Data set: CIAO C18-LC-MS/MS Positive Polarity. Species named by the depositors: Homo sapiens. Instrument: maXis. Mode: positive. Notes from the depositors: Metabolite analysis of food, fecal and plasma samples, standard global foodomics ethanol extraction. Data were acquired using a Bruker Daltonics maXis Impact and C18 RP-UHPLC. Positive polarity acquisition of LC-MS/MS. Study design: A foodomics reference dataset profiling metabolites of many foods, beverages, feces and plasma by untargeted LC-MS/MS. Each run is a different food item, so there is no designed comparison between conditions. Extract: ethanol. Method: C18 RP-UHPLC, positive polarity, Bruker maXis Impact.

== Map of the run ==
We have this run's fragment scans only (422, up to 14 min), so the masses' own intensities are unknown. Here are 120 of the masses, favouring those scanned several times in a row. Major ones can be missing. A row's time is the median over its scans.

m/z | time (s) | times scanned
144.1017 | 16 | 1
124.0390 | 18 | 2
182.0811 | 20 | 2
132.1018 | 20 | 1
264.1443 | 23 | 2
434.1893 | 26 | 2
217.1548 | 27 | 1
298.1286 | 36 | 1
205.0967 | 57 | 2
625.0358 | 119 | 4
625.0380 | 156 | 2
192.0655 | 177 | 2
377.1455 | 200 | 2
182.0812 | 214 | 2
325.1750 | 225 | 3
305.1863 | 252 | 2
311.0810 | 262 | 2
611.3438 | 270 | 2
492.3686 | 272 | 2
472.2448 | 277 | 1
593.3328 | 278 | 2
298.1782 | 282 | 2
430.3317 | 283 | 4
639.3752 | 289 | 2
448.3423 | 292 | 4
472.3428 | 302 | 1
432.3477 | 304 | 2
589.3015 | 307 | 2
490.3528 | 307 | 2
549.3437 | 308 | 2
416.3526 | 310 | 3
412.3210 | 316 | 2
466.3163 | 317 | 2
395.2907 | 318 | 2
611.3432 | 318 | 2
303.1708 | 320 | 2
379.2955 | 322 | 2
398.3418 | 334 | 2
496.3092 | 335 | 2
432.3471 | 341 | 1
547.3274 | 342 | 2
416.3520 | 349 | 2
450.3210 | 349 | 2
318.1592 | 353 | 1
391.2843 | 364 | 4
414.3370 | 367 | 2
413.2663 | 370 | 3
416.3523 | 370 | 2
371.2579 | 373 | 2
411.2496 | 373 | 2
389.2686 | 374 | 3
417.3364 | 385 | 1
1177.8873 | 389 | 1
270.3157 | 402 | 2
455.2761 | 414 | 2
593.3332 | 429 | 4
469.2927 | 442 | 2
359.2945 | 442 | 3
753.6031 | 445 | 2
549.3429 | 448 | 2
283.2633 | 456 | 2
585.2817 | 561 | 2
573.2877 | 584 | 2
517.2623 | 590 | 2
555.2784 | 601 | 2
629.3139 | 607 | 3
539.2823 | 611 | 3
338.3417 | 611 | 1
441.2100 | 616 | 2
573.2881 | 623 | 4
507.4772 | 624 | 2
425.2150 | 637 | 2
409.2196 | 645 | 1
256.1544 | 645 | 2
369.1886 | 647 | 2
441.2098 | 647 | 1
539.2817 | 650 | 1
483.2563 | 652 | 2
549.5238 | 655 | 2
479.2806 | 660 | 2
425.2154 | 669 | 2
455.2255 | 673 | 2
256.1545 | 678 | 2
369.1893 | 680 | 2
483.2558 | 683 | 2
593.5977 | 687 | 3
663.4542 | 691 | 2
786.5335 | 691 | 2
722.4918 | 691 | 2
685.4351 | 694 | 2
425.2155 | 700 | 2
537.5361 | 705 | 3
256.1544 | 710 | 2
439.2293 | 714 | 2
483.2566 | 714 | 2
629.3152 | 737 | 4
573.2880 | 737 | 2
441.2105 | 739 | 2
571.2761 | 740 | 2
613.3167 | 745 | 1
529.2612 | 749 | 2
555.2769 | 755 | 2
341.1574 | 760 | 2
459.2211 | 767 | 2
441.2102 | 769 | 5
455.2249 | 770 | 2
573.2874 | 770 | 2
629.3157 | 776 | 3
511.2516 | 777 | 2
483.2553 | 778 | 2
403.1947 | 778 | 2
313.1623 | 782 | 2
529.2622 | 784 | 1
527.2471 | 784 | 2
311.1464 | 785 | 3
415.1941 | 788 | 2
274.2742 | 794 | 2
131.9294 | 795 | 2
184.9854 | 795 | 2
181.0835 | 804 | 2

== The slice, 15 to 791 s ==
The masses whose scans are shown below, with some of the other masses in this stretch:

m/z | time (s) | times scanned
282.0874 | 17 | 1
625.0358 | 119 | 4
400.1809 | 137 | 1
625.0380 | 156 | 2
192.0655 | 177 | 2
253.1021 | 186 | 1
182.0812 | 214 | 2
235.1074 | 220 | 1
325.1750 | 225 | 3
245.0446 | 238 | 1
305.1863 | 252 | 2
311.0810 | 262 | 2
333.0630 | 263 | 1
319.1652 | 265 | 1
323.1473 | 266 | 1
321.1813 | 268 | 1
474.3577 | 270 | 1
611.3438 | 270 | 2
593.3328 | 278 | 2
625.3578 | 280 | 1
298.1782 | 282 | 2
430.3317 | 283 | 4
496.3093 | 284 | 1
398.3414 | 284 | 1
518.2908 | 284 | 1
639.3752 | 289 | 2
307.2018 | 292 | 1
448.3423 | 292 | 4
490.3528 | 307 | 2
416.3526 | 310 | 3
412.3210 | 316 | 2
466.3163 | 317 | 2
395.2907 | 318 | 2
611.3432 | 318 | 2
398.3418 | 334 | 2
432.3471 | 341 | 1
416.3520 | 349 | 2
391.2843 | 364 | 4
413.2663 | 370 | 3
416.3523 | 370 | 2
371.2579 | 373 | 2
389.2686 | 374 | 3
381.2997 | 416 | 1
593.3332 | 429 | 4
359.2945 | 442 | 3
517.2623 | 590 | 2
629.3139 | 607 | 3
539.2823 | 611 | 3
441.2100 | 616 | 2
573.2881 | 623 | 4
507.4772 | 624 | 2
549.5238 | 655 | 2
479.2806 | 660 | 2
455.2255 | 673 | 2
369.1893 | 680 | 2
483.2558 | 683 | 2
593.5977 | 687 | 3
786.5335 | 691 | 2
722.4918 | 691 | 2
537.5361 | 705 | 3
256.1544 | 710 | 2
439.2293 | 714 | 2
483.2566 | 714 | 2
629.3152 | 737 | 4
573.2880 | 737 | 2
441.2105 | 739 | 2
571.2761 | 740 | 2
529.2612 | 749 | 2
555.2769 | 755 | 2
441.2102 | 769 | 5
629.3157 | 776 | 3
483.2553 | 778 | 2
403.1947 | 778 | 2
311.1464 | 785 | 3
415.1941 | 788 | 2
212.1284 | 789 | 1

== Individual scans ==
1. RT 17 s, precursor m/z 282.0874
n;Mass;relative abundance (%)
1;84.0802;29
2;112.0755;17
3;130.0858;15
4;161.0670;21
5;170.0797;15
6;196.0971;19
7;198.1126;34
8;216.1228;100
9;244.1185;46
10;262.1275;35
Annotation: By mass alone: 130.0858 C6H12NO2+, 112.0755 C6H10NO+, 84.0802 C5H10N+. Commonly read as 84.0802 (lysine or pipecolate immonium), though other structures fit. Formula: undetermined. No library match.

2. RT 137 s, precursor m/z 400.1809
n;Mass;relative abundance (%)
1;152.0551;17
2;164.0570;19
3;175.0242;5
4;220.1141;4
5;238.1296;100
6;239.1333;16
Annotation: Ion formula probably C16H26N5O7+. Estimated probability 0.69.
Peak assignments: 152.0551 = C4H10NO5+; 164.0570 = C6H6N5O+; 238.1296 = C10H16N5O2+ loss of C6H10O5

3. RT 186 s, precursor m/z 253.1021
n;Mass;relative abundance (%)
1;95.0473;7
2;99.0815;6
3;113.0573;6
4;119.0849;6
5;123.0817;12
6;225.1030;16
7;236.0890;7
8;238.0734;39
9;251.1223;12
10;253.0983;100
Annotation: Formula: undetermined. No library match.

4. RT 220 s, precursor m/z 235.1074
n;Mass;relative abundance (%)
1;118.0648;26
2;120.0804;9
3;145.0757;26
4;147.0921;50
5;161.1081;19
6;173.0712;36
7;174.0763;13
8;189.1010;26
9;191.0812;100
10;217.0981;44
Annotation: Tentatively 4-(2-hydroxyethyl)-6,7-dimethyl-1H-quinoxaline-2,3-dione, Cc1cc2[nH]c(=O)c(=O)n(CCO)c2cc1C (C12H14N2O3, [M+H]+). Estimated probability 0.57.
Peak assignments: 118.0648 = C8H8N+ loss of C4H7NO3; 120.0804 = C8H10N+ loss of C4H5NO3; 145.0757 = C9H9N2+ loss of C3H6O3; 147.0921 = C9H11N2+ loss of C3H4O3; 173.0712 = C10H9N2O+ loss of C2H6O2; 189.1010 = C11H13N2O+ loss of CH2O2; 191.0812 = C10H11N2O2+ loss of C2H4O
Candidates for C12H14N2O3 [M+H]+, with the chance of each: 4-(2-hydroxyethyl)-6,7-dimethyl-1H-quinoxaline-2,3-dione, Cc1cc2[nH]c(=O)c(=O)n(CCO)c2cc1C (0.57); something else (0.43)

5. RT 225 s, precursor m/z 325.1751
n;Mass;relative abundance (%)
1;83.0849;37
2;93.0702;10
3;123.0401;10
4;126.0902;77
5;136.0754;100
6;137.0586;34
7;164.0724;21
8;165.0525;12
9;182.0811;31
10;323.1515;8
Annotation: Ion formula probably C16H25N2O5+. This spectrum alone may not be enough to confirm it. Estimated probability 0.64.
Peak assignments: 83.0849 = C6H11+; 93.0702 = C7H9+; 126.0902 = C7H12NO+ loss of C9H13NO4; 136.0754 = C8H10NO+ loss of C8H15NO4; 182.0811 = C9H12NO3+ loss of C7H13NO2

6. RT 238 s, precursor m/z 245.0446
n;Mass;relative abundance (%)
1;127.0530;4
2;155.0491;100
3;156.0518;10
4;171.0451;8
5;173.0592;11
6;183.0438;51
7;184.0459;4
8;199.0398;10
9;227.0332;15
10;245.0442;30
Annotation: [M+H]+ of C13H8O5; probably Urolithin C, O=c1oc2cc(O)ccc2c2cc(O)c(O)cc12 or a near isomer. Estimated probability 0.81.
Peak assignments: 127.0530 = C10H7+ loss of C3H2O5; 155.0491 = C11H7O+ loss of C2H2O4; 173.0592 = C11H9O2+ loss of C2O3; 183.0438 = C12H7O2+ loss of CH2O3; 227.0332 = C13H7O4+ loss of H2O; 245.0442 = C13H9O5+ precursor
Candidates for C13H8O5 [M+H]+, with the chance of each: Urolithin C, O=c1oc2cc(O)ccc2c2cc(O)c(O)cc12 (0.39); 4,9,10-trihydroxybenzo[c]chromen-6-one, O=c1oc2c(O)cccc2c2c(O)c(O)ccc12 (0.05); something else (0.56)

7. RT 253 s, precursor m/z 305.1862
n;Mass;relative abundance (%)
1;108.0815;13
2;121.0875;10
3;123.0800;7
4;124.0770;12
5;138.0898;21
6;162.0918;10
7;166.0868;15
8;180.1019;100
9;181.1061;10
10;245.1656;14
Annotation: Precursor loses C2H4O2 to 245.1656. Formula candidates: C17H25N2O3+ 0.20. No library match.

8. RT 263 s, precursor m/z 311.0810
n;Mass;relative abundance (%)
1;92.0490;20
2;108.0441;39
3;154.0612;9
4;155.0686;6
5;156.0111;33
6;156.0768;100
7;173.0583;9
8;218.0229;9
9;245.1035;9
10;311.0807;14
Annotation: Likely Sulfadimethoxine, COc1cc(NS(=O)(=O)c2ccc(N)cc2)nc(OC)n1 (C12H14N4O4S, [M+H]+). Estimated probability 0.79.
Peak assignments: 92.0490 = C6H6N+ from *c1ccc(N)cc1; 108.0441 = C6H6NO+; 154.0612 = C6H8N3O2+ from *Nc1cc(OC)nc(OC)n1; 156.0111 = C6H6NO2S+ from *S(=O)(=O)c1ccc(N)cc1; 156.0768 = C6H10N3O2+ from *Nc1cc(OC)nc(OC)n1; 218.0229 = C6H8N3O4S+ from *S(=O)(=O)Nc1cc(OC)nc(OC)n1; 245.1035 = C12H13N4O2+ loss of H2O2S; 311.0807 = C12H15N4O4S+ precursor
Candidates for C12H14N4O4S [M+H]+, with the chance of each: Sulfadimethoxine, COc1cc(NS(=O)(=O)c2ccc(N)cc2)nc(OC)n1 (0.79); sulphamoprine, COc1cc(OC)nc(NS(=O)(=O)c2ccc(N)cc2)n1 (0.09); Sulfadoxine, COc1ncnc(NS(=O)(=O)c2ccc(N)cc2)c1OC (0.05); something else (0.07)

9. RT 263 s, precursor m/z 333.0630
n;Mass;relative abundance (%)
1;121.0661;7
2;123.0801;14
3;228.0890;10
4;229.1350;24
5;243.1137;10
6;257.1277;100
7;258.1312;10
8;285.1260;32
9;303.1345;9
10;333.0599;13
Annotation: Appears at about the same time as scan 8, and together they fit one molecule, C12H14N4O4S, as [M+H]+ there and [M+Na]+ here. So this ion is probably C12H14N4NaO4S+.

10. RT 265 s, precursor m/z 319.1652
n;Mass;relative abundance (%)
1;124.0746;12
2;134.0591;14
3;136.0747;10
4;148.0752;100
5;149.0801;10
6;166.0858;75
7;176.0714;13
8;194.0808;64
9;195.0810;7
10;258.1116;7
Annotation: Likely formula C17H22N2O4 ([M+H]+, ion C17H23N2O4+). Estimated probability 0.85.
Peak assignments: 124.0746 = C7H10NO+ loss of C10H13NO3; 134.0591 = C8H8NO+ loss of C9H15NO3; 136.0747 = C8H10NO+ loss of C9H13NO3; 148.0752 = C9H10NO+ loss of C8H13NO3; 166.0858 = C9H12NO2+ loss of C8H11NO2; 194.0808 = C10H12NO3+ loss of C7H11NO; 195.0810 = C14H11O+; 258.1116 = C15H16NO3+ loss of C2H7NO

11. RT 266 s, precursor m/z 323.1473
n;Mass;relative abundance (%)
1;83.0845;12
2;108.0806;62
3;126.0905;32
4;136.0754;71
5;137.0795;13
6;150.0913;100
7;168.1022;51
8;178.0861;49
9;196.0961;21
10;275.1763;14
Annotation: Ion formula probably C15H24NaO6+. This spectrum alone may not be enough to confirm it. Much of the strong signal is not assigned to this ion.

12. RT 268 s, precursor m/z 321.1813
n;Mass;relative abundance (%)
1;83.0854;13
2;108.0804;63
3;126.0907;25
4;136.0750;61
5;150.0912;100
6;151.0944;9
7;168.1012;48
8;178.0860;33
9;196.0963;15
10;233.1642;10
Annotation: Likely formula C17H24N2O4 ([M+H]+, ion C17H25N2O4+). This scan alone may not settle the call. Estimated probability 0.75.
Peak assignments: 83.0854 = C6H11+; 108.0804 = C7H10N+; 126.0907 = C7H12NO+ loss of C10H13NO3; 136.0750 = C8H10NO+ loss of C9H15NO3; 150.0912 = C9H12NO+ loss of C8H13NO3; 168.1012 = C9H14NO2+ loss of C8H11NO2; 178.0860 = C10H12NO2+ loss of C7H13NO2; 196.0963 = C10H14NO3+ loss of C7H11NO; 233.1642 = C14H21N2O+ loss of C3H4O3

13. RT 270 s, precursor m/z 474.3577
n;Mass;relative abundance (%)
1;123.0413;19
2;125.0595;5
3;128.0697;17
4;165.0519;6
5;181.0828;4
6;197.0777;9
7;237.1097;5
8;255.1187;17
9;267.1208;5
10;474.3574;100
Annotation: Ion formula probably C29H48NO4+.

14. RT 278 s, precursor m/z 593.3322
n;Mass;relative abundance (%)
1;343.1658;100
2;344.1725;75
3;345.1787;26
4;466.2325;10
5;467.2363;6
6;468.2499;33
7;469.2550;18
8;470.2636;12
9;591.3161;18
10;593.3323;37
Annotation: Likely formula C33H44N4O6 ([M+H]+, ion C33H45N4O6+). Estimated probability 0.88. Likely class: Tetrapyrroles and derivatives.
Peak assignments: 343.1658 = C19H23N2O4+; 344.1725 = C19H24N2O4+•; 466.2325 = C26H32N3O5+ loss of C7H13NO; 469.2550 = C26H35N3O5+•; 470.2636 = C26H36N3O5+ loss of C7H9NO; 593.3323 = C33H45N4O6+ precursor
Candidates for C33H44N4O6 [M+H]+, with the chance of each: CCC1=C(C)C(=O)NC1CC1=NC(=Cc2[nH]c(CC3NC(=O)C(CC)C3C)c(C)c2CCC(=O)O)C(CCC(=O)O)=C1C (in silico) (0.12); CCC=C(C)C(Cc1[nH]c(C=C2N=C(CC3NC(=O)C(C)=C3CC)C(C)=C2CCC(=O)O)c(CCC(=O)O)c1C)NC=O (0.04); something else (0.84)

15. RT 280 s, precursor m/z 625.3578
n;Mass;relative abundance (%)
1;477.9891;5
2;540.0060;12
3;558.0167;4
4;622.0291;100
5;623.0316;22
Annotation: Composition C34H49N4O7+; not identified further. This scan alone may not settle the call. Much of the strong signal is not assigned to this ion.

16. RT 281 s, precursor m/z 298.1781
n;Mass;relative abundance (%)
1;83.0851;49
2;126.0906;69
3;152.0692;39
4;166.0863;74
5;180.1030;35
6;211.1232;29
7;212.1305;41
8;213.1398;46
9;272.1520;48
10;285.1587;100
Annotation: By mass alone: 166.0863 C9H12NO2+, 83.0851 C6H11+. Formula: undetermined. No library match.

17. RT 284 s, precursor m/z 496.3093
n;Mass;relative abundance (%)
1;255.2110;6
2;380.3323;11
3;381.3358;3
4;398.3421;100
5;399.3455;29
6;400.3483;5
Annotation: Ion formula probably C27H46NO5S+. Estimated probability 0.52. Likely class: Steroids and steroid derivatives.
Peak assignments: 255.2110 = C19H27+; 380.3323 = C24H46NS+ loss of C3O5; 398.3421 = C27H44NO+ loss of H2O4S

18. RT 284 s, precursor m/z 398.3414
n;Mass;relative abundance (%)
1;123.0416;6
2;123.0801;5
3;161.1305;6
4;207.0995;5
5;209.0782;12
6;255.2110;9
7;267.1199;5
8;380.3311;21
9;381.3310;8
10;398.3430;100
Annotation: Composition C27H44NO+; not identified further.

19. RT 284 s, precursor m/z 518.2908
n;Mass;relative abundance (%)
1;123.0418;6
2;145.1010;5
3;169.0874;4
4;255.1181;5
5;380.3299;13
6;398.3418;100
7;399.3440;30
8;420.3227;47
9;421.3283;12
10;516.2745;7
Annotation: Likely formula C27H45NO5S ([M+Na]+, ion C27H45NNaO5S+).

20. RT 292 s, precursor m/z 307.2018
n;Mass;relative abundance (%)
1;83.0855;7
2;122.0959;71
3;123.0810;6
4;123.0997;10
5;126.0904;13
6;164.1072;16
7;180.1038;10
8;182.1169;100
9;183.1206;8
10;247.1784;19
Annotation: Ion formula probably C17H27N2O3+. Estimated probability 0.51.
Peak assignments: 83.0855 = C6H11+; 122.0959 = C8H12N+ loss of C9H15NO3; 126.0904 = C7H12NO+ loss of C10H15NO2; 164.1072 = C10H14NO+ loss of C7H13NO2; 182.1169 = C10H16NO2+ loss of C7H11NO

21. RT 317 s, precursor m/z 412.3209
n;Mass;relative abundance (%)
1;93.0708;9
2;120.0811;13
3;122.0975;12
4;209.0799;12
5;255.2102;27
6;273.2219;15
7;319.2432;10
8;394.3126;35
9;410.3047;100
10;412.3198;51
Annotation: Composition C27H42NO2+; not identified further.

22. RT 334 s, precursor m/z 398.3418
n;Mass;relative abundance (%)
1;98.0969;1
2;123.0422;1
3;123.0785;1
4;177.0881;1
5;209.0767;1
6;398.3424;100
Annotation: Composition C27H44NO+; not identified further. This scan alone may not settle the call.

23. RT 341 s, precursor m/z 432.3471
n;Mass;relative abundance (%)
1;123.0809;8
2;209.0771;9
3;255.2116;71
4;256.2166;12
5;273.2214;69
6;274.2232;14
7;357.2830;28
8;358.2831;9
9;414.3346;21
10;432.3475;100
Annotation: Precursor loses H2O to 414.3346. Formula: undetermined. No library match.

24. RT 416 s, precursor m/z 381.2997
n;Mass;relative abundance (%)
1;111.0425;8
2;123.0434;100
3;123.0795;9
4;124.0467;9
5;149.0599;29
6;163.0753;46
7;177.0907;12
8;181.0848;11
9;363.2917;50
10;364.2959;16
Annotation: Likely formula C23H40O4 ([M+H]+, ion C23H41O4+). Estimated probability 0.80.
Peak assignments: 149.0599 = C9H9O2+; 163.0753 = C10H11O2+; 177.0907 = C11H13O2+

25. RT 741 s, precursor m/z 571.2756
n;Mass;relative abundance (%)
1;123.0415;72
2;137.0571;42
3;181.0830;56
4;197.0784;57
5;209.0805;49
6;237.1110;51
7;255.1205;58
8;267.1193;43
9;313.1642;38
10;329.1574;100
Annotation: Formula candidates: C25H45N2NaO9P+ 0.10. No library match.

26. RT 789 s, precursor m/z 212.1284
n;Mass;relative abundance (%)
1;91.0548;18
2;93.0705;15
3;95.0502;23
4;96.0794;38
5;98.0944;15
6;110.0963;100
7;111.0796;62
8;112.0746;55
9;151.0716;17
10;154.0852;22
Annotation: Composition C11H18NO3+; not identified further. This scan alone may not settle the call. Estimated probability 0.97.
Peak assignments: 91.0548 = C7H7+ loss of C4H11NO3; 93.0705 = C7H9+ loss of C4H9NO3; 110.0963 = C7H12N+ loss of C4H6O3; 111.0796 = C7H11O+ loss of C4H7NO2; 112.0746 = C6H10NO+ loss of C5H8O2; 154.0852 = C8H12NO2+ loss of C3H6O

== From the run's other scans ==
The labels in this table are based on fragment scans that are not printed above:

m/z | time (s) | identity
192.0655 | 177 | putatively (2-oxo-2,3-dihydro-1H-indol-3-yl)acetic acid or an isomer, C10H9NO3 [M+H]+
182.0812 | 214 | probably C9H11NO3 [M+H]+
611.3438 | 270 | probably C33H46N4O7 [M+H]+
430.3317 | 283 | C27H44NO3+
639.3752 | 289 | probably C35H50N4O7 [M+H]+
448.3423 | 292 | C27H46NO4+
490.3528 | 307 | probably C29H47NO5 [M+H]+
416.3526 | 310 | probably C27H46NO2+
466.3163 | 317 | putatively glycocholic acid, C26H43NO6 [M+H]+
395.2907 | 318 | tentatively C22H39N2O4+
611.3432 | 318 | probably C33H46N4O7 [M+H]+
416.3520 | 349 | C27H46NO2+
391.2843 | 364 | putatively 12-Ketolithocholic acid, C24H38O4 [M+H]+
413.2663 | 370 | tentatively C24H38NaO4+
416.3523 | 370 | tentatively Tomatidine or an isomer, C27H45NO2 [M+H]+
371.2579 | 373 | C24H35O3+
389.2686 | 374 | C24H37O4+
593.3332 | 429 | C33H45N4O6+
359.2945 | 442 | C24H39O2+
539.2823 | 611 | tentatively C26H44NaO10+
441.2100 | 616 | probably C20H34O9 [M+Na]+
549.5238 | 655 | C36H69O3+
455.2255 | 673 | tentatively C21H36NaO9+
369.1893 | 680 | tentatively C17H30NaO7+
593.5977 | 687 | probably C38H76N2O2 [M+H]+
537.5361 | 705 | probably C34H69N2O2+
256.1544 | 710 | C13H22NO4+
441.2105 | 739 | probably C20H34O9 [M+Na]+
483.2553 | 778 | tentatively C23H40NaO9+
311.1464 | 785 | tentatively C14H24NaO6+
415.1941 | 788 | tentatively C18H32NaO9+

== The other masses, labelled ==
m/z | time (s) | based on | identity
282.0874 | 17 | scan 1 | unknown
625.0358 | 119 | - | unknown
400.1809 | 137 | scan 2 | tentatively C16H26N5O7+
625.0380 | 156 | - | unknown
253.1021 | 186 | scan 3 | unknown
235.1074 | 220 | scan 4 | tentatively 4-(2-hydroxyethyl)-6,7-dimethyl-1H-quinoxaline-2,3-dione, C12H14N2O3 [M+H]+
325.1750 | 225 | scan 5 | tentatively C16H25N2O5+
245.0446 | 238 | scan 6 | likely Urolithin C or an isomer, C13H8O5 [M+H]+
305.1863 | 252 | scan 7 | unknown
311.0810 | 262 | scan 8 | likely Sulfadimethoxine, C12H14N4O4S [M+H]+, often an added standard
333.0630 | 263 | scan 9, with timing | probably [M+Na]+ of the molecule that gives 311.0810 (likely Sulfadimethoxine), often an added standard
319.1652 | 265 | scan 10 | probably C17H22N2O4 [M+H]+
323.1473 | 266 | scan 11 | tentatively C15H24NaO6+ (the spectrum may be mixed)
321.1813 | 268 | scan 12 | probably C17H24N2O4 [M+H]+
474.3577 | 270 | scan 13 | tentatively C29H48NO4+
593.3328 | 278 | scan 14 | probably C33H44N4O6 [M+H]+
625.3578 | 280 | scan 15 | probably C34H49N4O7+ (the spectrum may be mixed)
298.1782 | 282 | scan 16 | unknown
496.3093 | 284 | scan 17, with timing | probably [M+H]+ of the molecule that gives 518.2908 (C27H45NO5S)
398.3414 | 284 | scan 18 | probably C27H44NO+
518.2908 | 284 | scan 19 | probably C27H45NO5S [M+Na]+
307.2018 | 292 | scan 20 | tentatively C17H27N2O3+
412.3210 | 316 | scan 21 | probably C27H42NO2+
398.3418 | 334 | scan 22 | probably C27H44NO+
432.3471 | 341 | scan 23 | unknown
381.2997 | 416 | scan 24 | probably C23H40O4 [M+H]+
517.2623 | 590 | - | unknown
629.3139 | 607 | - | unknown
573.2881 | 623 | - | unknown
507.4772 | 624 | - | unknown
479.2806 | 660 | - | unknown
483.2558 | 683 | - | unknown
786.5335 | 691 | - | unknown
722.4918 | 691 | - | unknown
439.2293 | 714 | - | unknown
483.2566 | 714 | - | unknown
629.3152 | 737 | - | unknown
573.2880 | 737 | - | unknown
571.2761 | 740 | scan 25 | unknown
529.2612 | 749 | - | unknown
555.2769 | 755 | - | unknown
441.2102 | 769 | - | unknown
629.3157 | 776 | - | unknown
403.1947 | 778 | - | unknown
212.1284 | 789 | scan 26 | probably C11H18NO3+

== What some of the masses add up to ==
- At 262 s, 2 masses probably come from one molecule, likely Sulfadimethoxine (C12H14N4O4S), often an added standard: 311.0810 [M+H]+ and 333.0630 [M+Na]+.
- At 284 s, 2 masses probably come from one molecule, C27H45NO5S: 518.2908 [M+Na]+ and 496.3093 [M+H]+.